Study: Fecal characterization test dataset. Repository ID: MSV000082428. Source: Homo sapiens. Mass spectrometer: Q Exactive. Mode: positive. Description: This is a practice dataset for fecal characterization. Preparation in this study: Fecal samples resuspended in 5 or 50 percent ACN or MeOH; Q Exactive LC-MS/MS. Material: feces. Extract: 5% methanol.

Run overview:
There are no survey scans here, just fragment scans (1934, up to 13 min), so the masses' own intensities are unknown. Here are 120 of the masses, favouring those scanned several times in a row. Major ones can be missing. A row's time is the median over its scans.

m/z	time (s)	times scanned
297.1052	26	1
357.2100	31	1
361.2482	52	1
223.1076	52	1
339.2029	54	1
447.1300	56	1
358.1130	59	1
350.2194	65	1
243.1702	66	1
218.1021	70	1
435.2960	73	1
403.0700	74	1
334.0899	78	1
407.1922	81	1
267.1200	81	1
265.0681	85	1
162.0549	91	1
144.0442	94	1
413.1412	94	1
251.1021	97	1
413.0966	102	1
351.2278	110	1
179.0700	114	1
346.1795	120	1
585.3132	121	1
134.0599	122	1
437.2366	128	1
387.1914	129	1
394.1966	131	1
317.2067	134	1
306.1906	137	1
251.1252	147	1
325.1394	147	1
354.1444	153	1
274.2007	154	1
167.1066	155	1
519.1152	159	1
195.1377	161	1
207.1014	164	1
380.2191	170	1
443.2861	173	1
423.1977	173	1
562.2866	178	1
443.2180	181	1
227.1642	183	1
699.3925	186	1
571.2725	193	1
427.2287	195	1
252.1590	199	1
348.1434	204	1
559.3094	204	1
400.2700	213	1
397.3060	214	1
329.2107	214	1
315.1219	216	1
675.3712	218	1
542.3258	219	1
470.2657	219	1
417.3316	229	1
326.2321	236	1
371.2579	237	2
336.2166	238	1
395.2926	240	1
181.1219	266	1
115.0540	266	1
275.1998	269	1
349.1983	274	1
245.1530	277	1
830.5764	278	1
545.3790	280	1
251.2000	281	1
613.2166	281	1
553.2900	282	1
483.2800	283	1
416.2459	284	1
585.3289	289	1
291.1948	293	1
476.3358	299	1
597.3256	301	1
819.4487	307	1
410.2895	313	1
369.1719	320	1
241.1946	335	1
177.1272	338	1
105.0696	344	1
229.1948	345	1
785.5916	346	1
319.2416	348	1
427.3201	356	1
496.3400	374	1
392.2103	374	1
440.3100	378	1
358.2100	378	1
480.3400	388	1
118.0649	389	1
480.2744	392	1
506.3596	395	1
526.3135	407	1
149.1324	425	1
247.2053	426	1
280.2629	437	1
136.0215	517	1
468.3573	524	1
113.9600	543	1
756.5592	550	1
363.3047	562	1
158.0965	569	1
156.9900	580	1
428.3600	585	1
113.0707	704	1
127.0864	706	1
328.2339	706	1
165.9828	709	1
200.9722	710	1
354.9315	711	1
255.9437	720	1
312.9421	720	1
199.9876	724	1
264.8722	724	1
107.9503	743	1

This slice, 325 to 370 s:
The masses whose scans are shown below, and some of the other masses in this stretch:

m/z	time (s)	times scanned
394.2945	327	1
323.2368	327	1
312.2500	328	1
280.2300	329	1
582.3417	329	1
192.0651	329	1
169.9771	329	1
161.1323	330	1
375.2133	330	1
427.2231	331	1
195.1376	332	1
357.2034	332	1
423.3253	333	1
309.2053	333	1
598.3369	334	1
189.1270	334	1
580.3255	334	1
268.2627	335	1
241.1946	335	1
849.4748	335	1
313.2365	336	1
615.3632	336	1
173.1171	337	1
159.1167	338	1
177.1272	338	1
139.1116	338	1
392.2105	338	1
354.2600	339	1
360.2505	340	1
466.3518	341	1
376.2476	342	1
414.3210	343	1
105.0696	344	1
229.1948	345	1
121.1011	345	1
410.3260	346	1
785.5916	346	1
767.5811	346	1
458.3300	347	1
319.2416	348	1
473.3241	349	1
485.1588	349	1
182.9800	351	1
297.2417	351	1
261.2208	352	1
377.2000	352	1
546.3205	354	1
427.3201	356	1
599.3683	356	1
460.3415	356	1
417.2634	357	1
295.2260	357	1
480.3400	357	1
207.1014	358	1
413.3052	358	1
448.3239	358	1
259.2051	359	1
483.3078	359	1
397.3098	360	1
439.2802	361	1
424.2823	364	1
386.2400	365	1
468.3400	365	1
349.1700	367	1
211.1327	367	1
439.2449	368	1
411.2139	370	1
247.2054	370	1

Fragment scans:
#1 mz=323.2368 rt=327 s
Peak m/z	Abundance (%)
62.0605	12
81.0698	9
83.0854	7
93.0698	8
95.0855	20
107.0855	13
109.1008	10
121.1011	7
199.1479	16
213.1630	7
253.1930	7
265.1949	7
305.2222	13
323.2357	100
Tentative composition C23H31O+.
Fragment ions: 323.2357 = C23H31O+ precursor; 265.1949 = C20H25+ (loss of C3H6O); 213.1630 = C16H21+; 199.1479 = C15H19+; 121.1011 = C9H13+; 109.1008 = C8H13+; 107.0855 = C8H11+; 95.0855 = C7H11+; 93.0698 = C7H9+; 83.0854 = C6H11+; 81.0698 = C6H9+

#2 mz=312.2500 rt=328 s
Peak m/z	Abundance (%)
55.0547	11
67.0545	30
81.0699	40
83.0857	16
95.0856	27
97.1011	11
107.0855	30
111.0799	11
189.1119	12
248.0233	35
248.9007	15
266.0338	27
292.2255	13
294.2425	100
By mass alone: 107.0855 C8H11+, 97.1011 C7H13+, 95.0856 C7H11+, 83.0857 C6H11+, 81.0699 C6H9+, 67.0545 C5H7+, 55.0547 C4H7+. No formula scored well. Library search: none.

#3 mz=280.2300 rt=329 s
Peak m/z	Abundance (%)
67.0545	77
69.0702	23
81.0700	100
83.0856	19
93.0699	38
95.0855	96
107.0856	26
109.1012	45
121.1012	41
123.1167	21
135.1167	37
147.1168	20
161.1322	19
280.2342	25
By mass alone: 69.0702 C5H9+, 67.0545 C5H7+. No formula scored well. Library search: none.

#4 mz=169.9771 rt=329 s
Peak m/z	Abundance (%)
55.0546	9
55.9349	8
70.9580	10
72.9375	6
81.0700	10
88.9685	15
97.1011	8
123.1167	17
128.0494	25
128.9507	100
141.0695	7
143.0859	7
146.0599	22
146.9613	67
Reads as inorganic or metal-containing ion.

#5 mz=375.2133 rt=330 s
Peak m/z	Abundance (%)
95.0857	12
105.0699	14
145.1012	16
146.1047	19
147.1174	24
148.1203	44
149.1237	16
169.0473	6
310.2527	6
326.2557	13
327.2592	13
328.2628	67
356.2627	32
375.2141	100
Tentative composition C20H32NaO5+. This ion alone may not settle the call.

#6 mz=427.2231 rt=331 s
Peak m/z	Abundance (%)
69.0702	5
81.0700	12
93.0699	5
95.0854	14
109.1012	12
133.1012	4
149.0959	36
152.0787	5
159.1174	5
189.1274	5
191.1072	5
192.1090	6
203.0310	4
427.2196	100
By mass alone: 159.1174 C12H15+, 149.0959 C10H13O+, 133.1012 C10H13+, 109.1012 C8H13+, 95.0854 C7H11+, 93.0699 C7H9+, 81.0700 C6H9+, 69.0702 C5H9+. No formula scored well. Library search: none.

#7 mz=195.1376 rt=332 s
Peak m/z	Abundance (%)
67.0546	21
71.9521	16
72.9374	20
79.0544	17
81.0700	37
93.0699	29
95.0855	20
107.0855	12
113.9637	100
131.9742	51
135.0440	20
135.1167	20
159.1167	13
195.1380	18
Composition C12H19O2+; not identified further.
Fragment ions: 195.1380 = C12H19O2+ precursor; 159.1167 = C12H15+ (loss of 2 H2O); 135.1167 = C10H15+ (loss of C2H4O2); 107.0855 = C8H11+ (loss of C4H8O2); 95.0855 = C7H11+; 93.0699 = C7H9+; 81.0700 = C6H9+; 79.0544 = C6H7+; 67.0546 = C5H7+

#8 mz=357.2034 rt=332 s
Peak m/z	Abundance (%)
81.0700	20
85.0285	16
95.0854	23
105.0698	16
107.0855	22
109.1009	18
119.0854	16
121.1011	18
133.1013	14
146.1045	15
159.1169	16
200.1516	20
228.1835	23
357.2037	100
Ion C20H30NaO4+, likely [M+Na]+ of C20H30O4; structure open.
Fragment ions: 357.2037 = C20H30NaO4+ precursor; 159.1169 = C12H15+; 133.1013 = C10H13+; 121.1011 = C9H13+; 119.0854 = C9H11+; 109.1009 = C8H13+; 107.0855 = C8H11+; 105.0698 = C8H9+; 95.0854 = C7H11+; 85.0285 = C4H5O2+; 81.0700 = C6H9+

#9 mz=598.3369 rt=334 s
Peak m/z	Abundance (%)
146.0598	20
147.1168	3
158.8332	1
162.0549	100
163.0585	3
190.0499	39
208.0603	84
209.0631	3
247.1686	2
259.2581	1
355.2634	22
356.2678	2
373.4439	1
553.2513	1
Ranked ion formulas (unconfirmed): C34H48NO8+ 0.81. If C34H48NO8+: fragments: 355.2634 C24H35O2+, 208.0603 C10H10NO4+, 190.0499 C10H8NO3+, 162.0549 C9H8NO2+, 146.0598 C9H8NO+. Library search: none.

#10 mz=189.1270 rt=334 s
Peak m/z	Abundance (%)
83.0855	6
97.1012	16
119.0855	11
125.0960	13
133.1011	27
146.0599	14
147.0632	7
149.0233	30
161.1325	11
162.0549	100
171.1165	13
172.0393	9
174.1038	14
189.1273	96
Composition C13H17O+; not identified further.

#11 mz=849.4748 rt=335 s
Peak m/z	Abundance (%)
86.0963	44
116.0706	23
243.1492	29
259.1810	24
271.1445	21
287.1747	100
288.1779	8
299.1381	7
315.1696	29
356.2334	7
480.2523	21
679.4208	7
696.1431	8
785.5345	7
Tentative composition C45H65N6O10+.
Fragment ions: 480.2523 = C32H34NO3+; 356.2334 = C21H30N3O2+; 315.1696 = C18H23N2O3+; 299.1381 = C17H19N2O3+; 287.1747 = C17H23N2O2+; 271.1445 = C16H19N2O2+; 259.1810 = C16H23N2O+; 243.1492 = C15H19N2O+; 116.0706 = C5H10NO2+; 86.0963 = C5H12N+

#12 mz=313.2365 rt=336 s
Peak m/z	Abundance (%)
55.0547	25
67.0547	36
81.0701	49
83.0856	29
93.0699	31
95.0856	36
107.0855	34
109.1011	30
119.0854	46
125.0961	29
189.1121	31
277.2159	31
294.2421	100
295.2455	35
Ion C18H33O4+, likely [M+H]+ of C18H32O4; structure open.
Fragment ions: 277.2159 = C18H29O2+ (loss of 2 H2O); 189.1121 = C9H17O4+; 125.0961 = C8H13O+; 119.0854 = C9H11+; 109.1011 = C8H13+; 107.0855 = C8H11+; 95.0856 = C7H11+; 93.0699 = C7H9+; 83.0856 = C6H11+; 81.0701 = C6H9+; 67.0547 = C5H7+; 55.0547 = C4H7+

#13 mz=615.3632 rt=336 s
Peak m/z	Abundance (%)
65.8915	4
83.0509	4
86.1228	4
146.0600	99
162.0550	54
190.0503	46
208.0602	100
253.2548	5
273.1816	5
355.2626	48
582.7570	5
Tentative composition C34H51N2O8+. Likely class: Steroids and steroid derivatives.
Fragment ions: 355.2626 = C24H35O2+; 273.1816 = C13H25N2O4+; 208.0602 = C10H10NO4+; 190.0503 = C10H8NO3+; 162.0550 = C9H8NO2+; 146.0600 = C9H8NO+

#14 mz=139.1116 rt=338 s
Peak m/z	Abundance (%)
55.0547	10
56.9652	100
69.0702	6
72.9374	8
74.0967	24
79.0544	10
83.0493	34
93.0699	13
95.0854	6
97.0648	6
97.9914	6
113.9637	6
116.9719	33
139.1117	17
Ion C9H15O+, likely [M+H]+ of C9H14O; structure open. Much of the strong signal is not assigned to this ion.

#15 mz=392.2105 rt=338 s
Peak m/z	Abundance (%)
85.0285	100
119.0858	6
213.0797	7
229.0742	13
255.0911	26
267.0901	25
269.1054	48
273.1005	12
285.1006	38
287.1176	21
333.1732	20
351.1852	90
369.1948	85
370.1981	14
By mass alone: 119.0858 C9H11+, 85.0285 C4H5O2+. No formula scored well. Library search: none.

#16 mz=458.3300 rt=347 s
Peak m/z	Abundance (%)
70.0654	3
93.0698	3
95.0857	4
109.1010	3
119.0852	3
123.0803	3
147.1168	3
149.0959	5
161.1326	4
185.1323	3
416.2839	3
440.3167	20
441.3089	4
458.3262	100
Neutral losses: C3H6 to 416.2839. By mass alone: 161.1326 C12H17+, 149.0959 C10H13O+, 147.1168 C11H15+, 123.0803 C8H11O+, 119.0852 C9H11+, 109.1010 C8H13+, 95.0857 C7H11+, 93.0698 C7H9+, 70.0654 C4H8N+. No formula scored well. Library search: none.

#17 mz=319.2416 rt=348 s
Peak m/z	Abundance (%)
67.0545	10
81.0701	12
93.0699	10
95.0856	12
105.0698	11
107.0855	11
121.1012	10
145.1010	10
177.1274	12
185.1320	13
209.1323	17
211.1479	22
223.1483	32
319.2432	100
Tentative composition C24H31+.
Fragment ions: 319.2432 = C24H31+ precursor; 223.1483 = C17H19+ (loss of C7H12); 211.1479 = C16H19+; 209.1323 = C16H17+; 185.1320 = C14H17+; 145.1010 = C11H13+; 121.1012 = C9H13+; 107.0855 = C8H11+; 105.0698 = C8H9+; 95.0856 = C7H11+; 93.0699 = C7H9+; 81.0701 = C6H9+; 67.0545 = C5H7+

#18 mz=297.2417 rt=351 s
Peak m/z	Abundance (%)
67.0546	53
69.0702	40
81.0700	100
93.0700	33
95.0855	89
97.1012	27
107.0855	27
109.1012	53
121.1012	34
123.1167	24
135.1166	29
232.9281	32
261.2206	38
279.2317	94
A weak lead: FA 18:1;O2, C18H34O4, [M+H-H2O]+.
Fragment ions: 279.2317 = C18H31O2+ (loss of H2O); 261.2206 = C18H29O+ (loss of 2 H2O); 135.1166 = C10H15+; 123.1167 = C9H15+; 121.1012 = C9H13+; 109.1012 = C8H13+; 107.0855 = C8H11+; 97.1012 = C7H13+; 95.0855 = C7H11+; 93.0700 = C7H9+; 81.0700 = C6H9+; 69.0702 = C5H9+; 67.0546 = C5H7+

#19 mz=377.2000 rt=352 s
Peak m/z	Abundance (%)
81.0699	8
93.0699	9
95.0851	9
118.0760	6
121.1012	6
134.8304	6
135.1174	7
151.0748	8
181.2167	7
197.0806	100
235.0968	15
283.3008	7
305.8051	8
By mass alone: 135.1174 C10H15+, 121.1012 C9H13+, 95.0851 C7H11+, 93.0699 C7H9+, 81.0699 C6H9+. No formula scored well. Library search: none.

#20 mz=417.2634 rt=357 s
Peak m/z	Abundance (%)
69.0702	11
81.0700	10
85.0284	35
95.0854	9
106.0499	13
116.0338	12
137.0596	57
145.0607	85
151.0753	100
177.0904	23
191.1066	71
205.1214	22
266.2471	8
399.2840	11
Composition C25H37O5+; not identified further. This scan alone may not settle the call.
Fragment ions: 205.1214 = C13H17O2+; 191.1066 = C12H15O2+; 177.0904 = C11H13O2+; 151.0753 = C9H11O2+; 137.0596 = C8H9O2+; 95.0854 = C7H11+; 85.0284 = C4H5O2+; 81.0700 = C6H9+; 69.0702 = C5H9+

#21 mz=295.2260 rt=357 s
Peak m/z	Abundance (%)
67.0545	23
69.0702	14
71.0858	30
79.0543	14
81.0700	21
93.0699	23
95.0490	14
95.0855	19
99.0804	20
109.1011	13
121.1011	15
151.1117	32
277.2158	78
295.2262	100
Ion C18H31O3+, likely [M+H]+ of C18H30O3; structure open. Likely class: Fatty Acyls.
Fragment ions: 295.2262 = C18H31O3+ precursor; 277.2158 = C18H29O2+ (loss of H2O); 151.1117 = C10H15O+; 121.1011 = C9H13+; 109.1011 = C8H13+; 99.0804 = C6H11O+; 95.0855 = C7H11+; 95.0490 = C6H7O+; 93.0699 = C7H9+; 81.0700 = C6H9+; 79.0543 = C6H7+; 71.0858 = C5H11+; 69.0702 = C5H9+; 67.0545 = C5H7+

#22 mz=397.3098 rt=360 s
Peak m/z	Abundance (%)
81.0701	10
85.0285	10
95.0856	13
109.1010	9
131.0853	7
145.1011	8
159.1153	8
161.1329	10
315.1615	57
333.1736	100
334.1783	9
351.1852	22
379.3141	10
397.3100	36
Composition C27H41O2+; not identified further. This scan alone may not settle the call. Much of the strong signal is not assigned to this ion.

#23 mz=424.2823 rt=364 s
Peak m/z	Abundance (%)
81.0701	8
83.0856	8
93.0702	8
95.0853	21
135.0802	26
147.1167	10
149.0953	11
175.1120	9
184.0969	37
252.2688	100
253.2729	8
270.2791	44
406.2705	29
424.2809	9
Ion C20H43NO6P+, likely [M+H]+ of C20H42NO6P; structure open. Likely class: Glycerophospholipids. This scan alone may not settle the call.
Fragment ions: 424.2809 = C20H43NO6P+ precursor; 406.2705 = C20H41NO5P+ (loss of H2O); 270.2791 = C17H36NO+; 252.2688 = C17H34N+; 184.0969 = C9H14NO3+; 175.1120 = C12H15O+; 149.0953 = C10H13O+; 147.1167 = C11H15+; 135.0802 = C9H11O+; 95.0853 = C7H11+; 93.0702 = C7H9+; 83.0856 = C6H11+; 81.0701 = C6H9+

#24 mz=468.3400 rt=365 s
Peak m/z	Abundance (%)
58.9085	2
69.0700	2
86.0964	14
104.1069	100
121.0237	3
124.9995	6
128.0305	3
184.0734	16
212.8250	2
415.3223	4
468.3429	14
By mass alone: 104.1069 C5H14NO+, 86.0964 C5H12N+. Commonly read as 104.1069 (choline), though other structures fit. No formula scored well. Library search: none.

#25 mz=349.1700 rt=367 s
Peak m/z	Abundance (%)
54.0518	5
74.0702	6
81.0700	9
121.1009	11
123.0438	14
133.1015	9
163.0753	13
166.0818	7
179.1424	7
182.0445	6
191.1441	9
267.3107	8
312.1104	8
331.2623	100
By mass alone: 133.1015 C10H13+, 123.0438 C7H7O2+, 121.1009 C9H13+, 81.0700 C6H9+. No formula scored well. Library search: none.

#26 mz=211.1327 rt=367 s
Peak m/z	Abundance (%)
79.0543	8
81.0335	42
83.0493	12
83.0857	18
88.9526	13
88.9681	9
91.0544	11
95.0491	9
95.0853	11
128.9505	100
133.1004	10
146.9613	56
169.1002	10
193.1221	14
Tentative composition C12H19O3+. Much of the strong signal is not assigned to this ion.

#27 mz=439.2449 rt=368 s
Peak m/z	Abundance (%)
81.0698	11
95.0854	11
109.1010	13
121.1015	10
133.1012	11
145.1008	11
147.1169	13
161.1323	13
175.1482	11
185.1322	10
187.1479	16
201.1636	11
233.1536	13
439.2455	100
Tentative composition C25H36NaO5+.
Fragment ions: 439.2455 = C25H36NaO5+ precursor; 233.1536 = C15H21O2+; 201.1636 = C15H21+; 187.1479 = C14H19+; 185.1322 = C14H17+; 175.1482 = C13H19+; 161.1323 = C12H17+; 147.1169 = C11H15+; 145.1008 = C11H13+; 133.1012 = C10H13+; 121.1015 = C9H13+; 109.1010 = C8H13+; 95.0854 = C7H11+; 81.0698 = C6H9+

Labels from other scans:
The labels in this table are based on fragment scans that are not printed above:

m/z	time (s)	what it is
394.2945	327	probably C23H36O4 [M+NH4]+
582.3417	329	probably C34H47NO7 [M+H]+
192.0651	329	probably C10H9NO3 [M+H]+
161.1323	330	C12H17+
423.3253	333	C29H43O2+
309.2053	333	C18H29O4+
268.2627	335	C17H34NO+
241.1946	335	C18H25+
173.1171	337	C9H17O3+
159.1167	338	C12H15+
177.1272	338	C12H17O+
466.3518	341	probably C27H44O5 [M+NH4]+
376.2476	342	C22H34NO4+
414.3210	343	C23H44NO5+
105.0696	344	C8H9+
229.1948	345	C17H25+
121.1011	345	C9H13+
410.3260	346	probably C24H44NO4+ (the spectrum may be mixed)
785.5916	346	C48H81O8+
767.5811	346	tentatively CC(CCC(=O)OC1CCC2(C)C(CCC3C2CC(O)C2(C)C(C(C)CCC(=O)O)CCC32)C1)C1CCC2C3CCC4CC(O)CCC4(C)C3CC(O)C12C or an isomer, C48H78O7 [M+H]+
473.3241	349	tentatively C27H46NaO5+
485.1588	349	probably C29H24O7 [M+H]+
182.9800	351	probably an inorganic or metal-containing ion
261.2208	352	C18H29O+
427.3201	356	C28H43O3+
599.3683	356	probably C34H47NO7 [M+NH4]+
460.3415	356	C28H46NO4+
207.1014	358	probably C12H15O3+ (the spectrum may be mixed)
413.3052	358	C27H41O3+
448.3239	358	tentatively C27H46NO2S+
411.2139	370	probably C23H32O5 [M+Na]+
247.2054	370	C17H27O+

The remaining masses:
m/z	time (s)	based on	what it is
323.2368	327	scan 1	tentatively C23H31O+
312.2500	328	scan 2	unassigned
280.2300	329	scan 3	unassigned
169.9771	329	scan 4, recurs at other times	probably an inorganic or metal-containing ion (perhaps background, or a peak's tail)
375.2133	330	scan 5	tentatively C20H32NaO5+
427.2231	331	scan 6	unassigned
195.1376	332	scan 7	C12H19O2+
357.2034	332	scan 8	probably C20H30O4 [M+Na]+
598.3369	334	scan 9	unassigned
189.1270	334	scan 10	probably C13H17O+
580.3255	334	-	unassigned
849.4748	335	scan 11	tentatively C45H65N6O10+
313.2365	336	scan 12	probably C18H32O4 [M+H]+
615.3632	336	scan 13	tentatively C34H51N2O8+
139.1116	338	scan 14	probably C9H14O [M+H]+ (the spectrum may be mixed)
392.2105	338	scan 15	unassigned
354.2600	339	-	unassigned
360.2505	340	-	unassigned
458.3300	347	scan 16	unassigned
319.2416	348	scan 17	tentatively C24H31+
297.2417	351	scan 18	tentatively FA 18:1;O2, C18H34O4 [M+H-H2O]+
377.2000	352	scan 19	unassigned
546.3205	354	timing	probably [M+H-2H2O]+ of the molecule that gives 599.3683 (C34H47NO7)
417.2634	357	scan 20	probably C25H37O5+
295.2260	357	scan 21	probably C18H30O3 [M+H]+
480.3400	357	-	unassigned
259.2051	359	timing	probably [M+H-2H2O]+ of the molecule that gives 295.2260 (C18H30O3)
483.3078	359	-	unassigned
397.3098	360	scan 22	probably C27H41O2+ (the spectrum may be mixed)
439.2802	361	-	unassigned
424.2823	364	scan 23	probably C20H42NO6P [M+H]+
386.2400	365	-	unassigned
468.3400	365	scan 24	unassigned
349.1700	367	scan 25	unassigned
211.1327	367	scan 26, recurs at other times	tentatively C12H19O3+ (the spectrum may be mixed) (perhaps background, or a peak's tail)
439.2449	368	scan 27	tentatively C25H36NaO5+

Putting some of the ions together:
- At 356 s, 2 masses probably come from one molecule, C34H47NO7: 599.3683 [M+NH4]+ and 546.3205 [M+H-2H2O]+.
- At 357 s, 2 masses probably come from one molecule, C18H30O3: 295.2260 [M+H]+ and 259.2051 [M+H-2H2O]+.